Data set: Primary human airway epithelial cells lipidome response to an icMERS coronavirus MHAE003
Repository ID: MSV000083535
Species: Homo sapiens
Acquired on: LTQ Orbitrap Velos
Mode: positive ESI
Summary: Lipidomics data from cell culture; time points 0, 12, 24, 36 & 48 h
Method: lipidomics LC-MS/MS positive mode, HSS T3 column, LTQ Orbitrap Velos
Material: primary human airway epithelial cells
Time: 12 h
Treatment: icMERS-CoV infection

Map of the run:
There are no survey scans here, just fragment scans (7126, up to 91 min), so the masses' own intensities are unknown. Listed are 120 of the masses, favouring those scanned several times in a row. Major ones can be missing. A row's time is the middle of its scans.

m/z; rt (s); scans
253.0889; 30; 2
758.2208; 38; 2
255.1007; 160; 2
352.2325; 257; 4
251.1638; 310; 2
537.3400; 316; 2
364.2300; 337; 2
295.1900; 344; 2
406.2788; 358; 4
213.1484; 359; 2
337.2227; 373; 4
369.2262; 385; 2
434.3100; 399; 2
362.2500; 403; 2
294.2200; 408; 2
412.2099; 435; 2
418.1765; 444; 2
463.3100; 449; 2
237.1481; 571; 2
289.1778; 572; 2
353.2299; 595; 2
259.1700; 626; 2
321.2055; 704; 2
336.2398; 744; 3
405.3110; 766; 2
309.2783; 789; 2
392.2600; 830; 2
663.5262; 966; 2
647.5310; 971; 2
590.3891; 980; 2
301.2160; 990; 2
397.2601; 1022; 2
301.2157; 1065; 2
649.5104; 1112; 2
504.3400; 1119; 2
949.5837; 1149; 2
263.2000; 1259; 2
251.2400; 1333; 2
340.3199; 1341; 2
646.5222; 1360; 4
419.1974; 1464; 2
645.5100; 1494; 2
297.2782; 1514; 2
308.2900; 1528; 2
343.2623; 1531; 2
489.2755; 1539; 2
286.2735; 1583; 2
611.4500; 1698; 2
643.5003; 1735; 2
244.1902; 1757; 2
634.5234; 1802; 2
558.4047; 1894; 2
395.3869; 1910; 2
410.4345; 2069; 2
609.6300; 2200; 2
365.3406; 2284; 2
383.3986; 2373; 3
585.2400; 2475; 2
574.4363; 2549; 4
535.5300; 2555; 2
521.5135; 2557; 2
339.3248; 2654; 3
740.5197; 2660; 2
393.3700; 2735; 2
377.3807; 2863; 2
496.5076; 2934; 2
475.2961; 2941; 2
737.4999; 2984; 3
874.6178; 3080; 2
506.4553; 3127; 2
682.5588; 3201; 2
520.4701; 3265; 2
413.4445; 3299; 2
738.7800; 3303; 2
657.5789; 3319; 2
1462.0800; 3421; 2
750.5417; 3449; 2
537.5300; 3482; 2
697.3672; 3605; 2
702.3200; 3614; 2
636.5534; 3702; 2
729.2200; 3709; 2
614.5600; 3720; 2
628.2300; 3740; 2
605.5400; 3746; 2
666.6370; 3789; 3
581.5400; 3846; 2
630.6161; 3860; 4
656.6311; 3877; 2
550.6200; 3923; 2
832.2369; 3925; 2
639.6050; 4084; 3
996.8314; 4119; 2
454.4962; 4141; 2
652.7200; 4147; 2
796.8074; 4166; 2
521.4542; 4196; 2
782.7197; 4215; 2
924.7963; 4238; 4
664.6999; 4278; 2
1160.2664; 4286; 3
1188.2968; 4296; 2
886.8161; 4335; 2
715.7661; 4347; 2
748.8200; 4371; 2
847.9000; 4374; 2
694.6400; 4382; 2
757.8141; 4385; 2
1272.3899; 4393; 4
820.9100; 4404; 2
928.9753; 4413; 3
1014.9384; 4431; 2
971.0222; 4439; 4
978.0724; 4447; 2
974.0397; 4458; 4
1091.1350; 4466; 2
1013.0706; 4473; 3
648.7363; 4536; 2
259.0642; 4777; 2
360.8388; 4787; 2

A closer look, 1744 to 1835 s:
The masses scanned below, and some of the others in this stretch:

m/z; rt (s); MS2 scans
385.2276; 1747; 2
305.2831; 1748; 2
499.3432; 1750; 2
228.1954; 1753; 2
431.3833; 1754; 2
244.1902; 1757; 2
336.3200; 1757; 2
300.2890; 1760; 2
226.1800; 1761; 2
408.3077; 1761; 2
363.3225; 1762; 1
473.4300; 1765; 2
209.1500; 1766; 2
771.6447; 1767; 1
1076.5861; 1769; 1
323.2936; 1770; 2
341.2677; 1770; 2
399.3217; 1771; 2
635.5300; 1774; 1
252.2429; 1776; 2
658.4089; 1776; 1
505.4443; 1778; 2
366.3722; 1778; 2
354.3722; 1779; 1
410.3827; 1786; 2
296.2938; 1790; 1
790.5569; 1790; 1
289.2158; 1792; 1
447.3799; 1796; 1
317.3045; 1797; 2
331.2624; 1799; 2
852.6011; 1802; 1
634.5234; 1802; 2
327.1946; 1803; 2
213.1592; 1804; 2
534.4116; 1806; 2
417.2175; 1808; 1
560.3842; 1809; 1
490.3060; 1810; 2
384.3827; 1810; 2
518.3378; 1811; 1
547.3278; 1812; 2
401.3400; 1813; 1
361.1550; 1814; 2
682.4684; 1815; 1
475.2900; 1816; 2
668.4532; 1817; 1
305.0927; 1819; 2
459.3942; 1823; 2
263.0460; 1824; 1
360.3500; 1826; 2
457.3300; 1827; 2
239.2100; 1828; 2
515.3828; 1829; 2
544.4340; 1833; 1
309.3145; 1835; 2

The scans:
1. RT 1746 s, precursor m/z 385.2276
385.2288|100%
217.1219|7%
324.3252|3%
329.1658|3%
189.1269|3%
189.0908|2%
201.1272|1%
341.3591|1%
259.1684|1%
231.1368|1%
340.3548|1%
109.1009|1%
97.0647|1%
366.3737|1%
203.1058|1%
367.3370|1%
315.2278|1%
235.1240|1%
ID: Losses from the precursor: C4H8 to 329.1658. Small ions: 109.1009 C8H13+.

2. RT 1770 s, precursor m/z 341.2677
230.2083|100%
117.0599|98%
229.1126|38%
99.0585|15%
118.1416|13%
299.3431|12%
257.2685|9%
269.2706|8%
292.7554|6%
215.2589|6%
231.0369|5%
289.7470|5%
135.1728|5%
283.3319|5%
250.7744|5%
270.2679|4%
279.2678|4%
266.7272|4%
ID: Best ion formula, uncertain: C20H37O4+. This ion alone may not settle the call. Some main peaks are unassigned, so the spectrum may be mixed.

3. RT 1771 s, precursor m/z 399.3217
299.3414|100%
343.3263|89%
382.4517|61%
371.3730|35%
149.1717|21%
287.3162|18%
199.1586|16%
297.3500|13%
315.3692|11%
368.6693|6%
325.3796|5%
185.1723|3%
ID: Best ion formula, uncertain: C27H43O2+. This scan alone may not settle the call. Some main peaks are unassigned, so the spectrum may be mixed.

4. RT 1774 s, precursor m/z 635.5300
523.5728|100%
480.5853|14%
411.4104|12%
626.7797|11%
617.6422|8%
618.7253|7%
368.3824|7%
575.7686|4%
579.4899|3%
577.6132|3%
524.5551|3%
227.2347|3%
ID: Reads as inorganic or metal-containing ion. This scan alone may not settle the call. Confidence 0.77.

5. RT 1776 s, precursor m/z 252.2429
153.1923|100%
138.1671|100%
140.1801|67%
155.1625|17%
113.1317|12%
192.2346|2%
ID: Composition C15H30N3+; not identified further. This scan alone may not settle the call. Some main peaks are unassigned, so the spectrum may be mixed.

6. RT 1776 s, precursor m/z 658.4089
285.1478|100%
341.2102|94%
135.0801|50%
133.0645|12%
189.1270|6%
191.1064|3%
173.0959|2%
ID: Likely formula C41H52O6 ([M+NH4]+, ion C41H56NO6+). Confidence 0.87. Likely class: Benzene and substituted derivatives.
Peak formulas, by exact mass:
- m/z 133.0645 C9H9O+
- m/z 135.0801 C9H11O+
- m/z 189.1270 C13H17O+
- m/z 285.1478 C18H21O3+
- m/z 341.2102 C22H29O3+
Ranked candidates for C41H52O6 [M+NH4]+:
- CC(C)(C)c1ccc(OCC(O)COc2ccc(C(C)(C)c3ccc(OCC(O)COc4ccc(C(C)(C)C)cc4)cc3)cc2)cc1 (in silico) (0.22)
- something else (0.78)

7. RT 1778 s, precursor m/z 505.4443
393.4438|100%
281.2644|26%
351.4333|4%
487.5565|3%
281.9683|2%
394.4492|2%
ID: Candidate ion formulas, none certain: C29H61O6+, score 0.38.

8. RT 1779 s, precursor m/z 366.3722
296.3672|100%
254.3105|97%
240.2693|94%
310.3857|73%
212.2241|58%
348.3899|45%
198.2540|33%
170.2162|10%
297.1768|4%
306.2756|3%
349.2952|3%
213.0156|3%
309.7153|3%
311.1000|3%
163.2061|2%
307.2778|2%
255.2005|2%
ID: Composition C24H48NO+; not identified further. This scan alone may not settle the call. Some main peaks are unassigned, so the spectrum may be mixed.

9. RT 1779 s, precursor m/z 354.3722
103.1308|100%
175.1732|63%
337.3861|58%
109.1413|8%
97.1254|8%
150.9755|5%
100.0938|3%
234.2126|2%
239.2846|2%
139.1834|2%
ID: Best ion formula, uncertain: C23H48NO+. This scan alone may not settle the call. Some main peaks are unassigned, so the spectrum may be mixed.

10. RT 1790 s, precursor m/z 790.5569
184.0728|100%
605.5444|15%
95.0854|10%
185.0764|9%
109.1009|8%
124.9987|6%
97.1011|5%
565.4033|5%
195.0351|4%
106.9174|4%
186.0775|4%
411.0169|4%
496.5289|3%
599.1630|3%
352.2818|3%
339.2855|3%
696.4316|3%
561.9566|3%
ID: Likely formula C42H80NO10P ([M+H]+, ion C42H81NO10P+). Confidence 0.88. Likely class: Glycerophospholipids.
Peak formulas, by exact mass:
- m/z 95.0854 C7H11+
- m/z 97.1011 C7H13+
- m/z 109.1009 C8H13+
- m/z 124.9987 C2H6O4P+
- m/z 184.0728 C5H15NO4P+

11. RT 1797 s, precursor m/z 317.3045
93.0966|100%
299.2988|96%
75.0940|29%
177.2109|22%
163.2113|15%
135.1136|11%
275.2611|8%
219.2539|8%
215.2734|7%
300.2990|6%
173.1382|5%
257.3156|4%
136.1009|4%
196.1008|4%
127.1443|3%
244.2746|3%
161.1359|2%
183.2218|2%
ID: Composition C19H41O3+; not identified further. This scan alone may not settle the call. Some main peaks are unassigned, so the spectrum may be mixed.

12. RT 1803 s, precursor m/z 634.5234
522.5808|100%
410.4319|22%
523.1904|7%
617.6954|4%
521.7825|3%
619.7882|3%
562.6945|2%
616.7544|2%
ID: Reads as inorganic or metal-containing ion. This scan alone may not settle the call. Confidence 0.78.

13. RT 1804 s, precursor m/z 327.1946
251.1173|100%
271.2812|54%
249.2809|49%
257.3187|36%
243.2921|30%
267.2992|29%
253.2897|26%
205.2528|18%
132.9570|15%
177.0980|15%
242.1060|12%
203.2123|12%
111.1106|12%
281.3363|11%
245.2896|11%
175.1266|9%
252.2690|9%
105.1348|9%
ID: Composition C21H27O3+; not identified further. This scan alone may not settle the call.

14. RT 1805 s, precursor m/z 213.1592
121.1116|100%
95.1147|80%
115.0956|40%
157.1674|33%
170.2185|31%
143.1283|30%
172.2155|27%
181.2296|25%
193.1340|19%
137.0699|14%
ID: Composition C11H21N2O2+; not identified further. This scan alone may not settle the call. Some main peaks are unassigned, so the spectrum may be mixed.

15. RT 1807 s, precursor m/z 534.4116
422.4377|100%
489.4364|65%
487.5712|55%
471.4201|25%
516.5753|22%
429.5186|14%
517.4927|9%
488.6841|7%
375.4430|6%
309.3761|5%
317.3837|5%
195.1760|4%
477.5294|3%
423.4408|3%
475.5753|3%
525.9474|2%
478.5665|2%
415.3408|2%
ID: Best ion formula, uncertain: C30H57NNaO5+. This scan alone may not settle the call.

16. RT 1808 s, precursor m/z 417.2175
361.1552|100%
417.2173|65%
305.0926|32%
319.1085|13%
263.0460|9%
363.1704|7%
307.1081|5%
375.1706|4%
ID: Candidate ion formulas, none certain: C24H34O4P+, score 0.27. Losses from the precursor: C4H8 to 361.1552.

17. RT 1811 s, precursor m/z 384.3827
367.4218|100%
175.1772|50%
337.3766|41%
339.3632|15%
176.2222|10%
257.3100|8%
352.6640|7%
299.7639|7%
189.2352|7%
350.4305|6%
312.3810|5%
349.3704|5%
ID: Best ion formula, uncertain: C24H50NO2+.

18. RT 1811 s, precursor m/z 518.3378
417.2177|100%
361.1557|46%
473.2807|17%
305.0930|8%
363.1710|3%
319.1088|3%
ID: Candidate ion formulas, none certain: C30H49NO4P+, score 0.27. Losses from the precursor: C2H7N to 473.2807.

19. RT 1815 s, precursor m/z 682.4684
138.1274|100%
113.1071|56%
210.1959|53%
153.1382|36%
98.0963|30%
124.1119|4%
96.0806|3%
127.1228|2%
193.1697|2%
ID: Small ions: 153.1382 C9H17N2+, 138.1274 C9H16N+, 113.1071 C6H13N2+, 98.0963 C6H12N+.

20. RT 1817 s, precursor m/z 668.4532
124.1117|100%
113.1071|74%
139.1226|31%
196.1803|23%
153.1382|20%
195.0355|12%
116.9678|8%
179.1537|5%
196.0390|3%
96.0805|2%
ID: Small ions: 153.1382 C9H17N2+, 139.1226 C8H15N2+, 124.1117 C8H14N+, 113.1071 C6H13N2+.

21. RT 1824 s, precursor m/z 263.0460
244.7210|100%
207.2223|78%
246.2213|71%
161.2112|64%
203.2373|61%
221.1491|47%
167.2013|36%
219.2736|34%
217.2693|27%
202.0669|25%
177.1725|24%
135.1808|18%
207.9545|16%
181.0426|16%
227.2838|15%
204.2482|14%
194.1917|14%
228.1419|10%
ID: Best ion formula, uncertain: C13H12O4P+. This scan alone may not settle the call. Some main peaks are unassigned, so the spectrum may be mixed.

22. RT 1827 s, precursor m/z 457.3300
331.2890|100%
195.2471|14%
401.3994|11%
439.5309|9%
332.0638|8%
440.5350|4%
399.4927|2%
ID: Best ion formula, uncertain: C29H45O4+. This scan alone may not settle the call. Some main peaks are unassigned, so the spectrum may be mixed.

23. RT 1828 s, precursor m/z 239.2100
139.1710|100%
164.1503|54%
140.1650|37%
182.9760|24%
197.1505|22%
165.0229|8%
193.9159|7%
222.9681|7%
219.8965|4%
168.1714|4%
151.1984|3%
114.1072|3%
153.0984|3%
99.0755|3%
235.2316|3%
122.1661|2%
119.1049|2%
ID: Composition C14H27N2O+; not identified further. This scan alone may not settle the call. Some main peaks are unassigned, so the spectrum may be mixed.

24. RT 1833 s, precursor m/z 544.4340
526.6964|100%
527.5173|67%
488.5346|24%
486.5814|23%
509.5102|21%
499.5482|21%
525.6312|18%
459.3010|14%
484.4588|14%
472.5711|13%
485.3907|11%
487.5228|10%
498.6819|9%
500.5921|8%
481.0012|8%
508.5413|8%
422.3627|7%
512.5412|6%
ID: Best ion formula, uncertain: C34H58NO4+. This scan alone may not settle the call. Some main peaks are unassigned, so the spectrum may be mixed.

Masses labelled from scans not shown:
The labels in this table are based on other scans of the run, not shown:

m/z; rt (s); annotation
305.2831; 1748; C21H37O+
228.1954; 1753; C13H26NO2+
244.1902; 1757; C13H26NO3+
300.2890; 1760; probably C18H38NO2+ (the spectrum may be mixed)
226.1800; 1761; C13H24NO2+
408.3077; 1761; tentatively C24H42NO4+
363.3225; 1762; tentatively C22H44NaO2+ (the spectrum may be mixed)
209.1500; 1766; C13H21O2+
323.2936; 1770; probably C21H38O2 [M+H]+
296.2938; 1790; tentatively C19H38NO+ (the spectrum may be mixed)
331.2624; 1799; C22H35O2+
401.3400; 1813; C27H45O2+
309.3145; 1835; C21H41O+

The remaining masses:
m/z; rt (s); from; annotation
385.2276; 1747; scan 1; unassigned
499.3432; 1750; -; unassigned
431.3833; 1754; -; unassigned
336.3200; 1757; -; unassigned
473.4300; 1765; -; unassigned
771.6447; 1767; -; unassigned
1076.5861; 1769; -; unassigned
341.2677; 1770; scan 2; tentatively C20H37O4+ (the spectrum may be mixed)
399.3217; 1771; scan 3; tentatively C27H43O2+ (the spectrum may be mixed)
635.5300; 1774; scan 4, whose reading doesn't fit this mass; unassigned
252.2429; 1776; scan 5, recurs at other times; probably C15H30N3+ (the spectrum may be mixed) (perhaps background, or a peak's tail)
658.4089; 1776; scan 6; probably C41H52O6 [M+NH4]+
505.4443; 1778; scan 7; unassigned
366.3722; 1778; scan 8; probably C24H48NO+ (the spectrum may be mixed)
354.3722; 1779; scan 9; tentatively C23H48NO+ (the spectrum may be mixed)
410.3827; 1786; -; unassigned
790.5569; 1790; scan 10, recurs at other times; probably C42H80NO10P [M+H]+ (perhaps background, or a peak's tail)
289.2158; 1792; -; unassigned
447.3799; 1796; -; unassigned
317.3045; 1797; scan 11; probably C19H41O3+ (the spectrum may be mixed)
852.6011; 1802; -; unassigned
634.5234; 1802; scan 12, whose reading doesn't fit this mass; unassigned
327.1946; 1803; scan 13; probably C21H27O3+
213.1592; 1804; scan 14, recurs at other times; probably C11H21N2O2+ (the spectrum may be mixed) (perhaps background, or a peak's tail)
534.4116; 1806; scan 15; tentatively C30H57NNaO5+
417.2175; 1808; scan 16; unassigned
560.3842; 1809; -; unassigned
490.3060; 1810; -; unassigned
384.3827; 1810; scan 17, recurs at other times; tentatively C24H50NO2+ (perhaps background, or a peak's tail)
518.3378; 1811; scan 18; unassigned
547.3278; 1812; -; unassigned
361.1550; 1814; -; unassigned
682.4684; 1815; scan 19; unassigned
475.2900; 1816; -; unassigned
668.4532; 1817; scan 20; unassigned
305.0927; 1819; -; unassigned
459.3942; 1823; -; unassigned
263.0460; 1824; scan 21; tentatively C13H12O4P+ (the spectrum may be mixed)
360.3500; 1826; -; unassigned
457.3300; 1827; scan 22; tentatively C29H45O4+ (the spectrum may be mixed)
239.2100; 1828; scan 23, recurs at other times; probably C14H27N2O+ (the spectrum may be mixed) (perhaps background, or a peak's tail)
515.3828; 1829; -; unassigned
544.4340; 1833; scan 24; tentatively C34H58NO4+ (the spectrum may be mixed)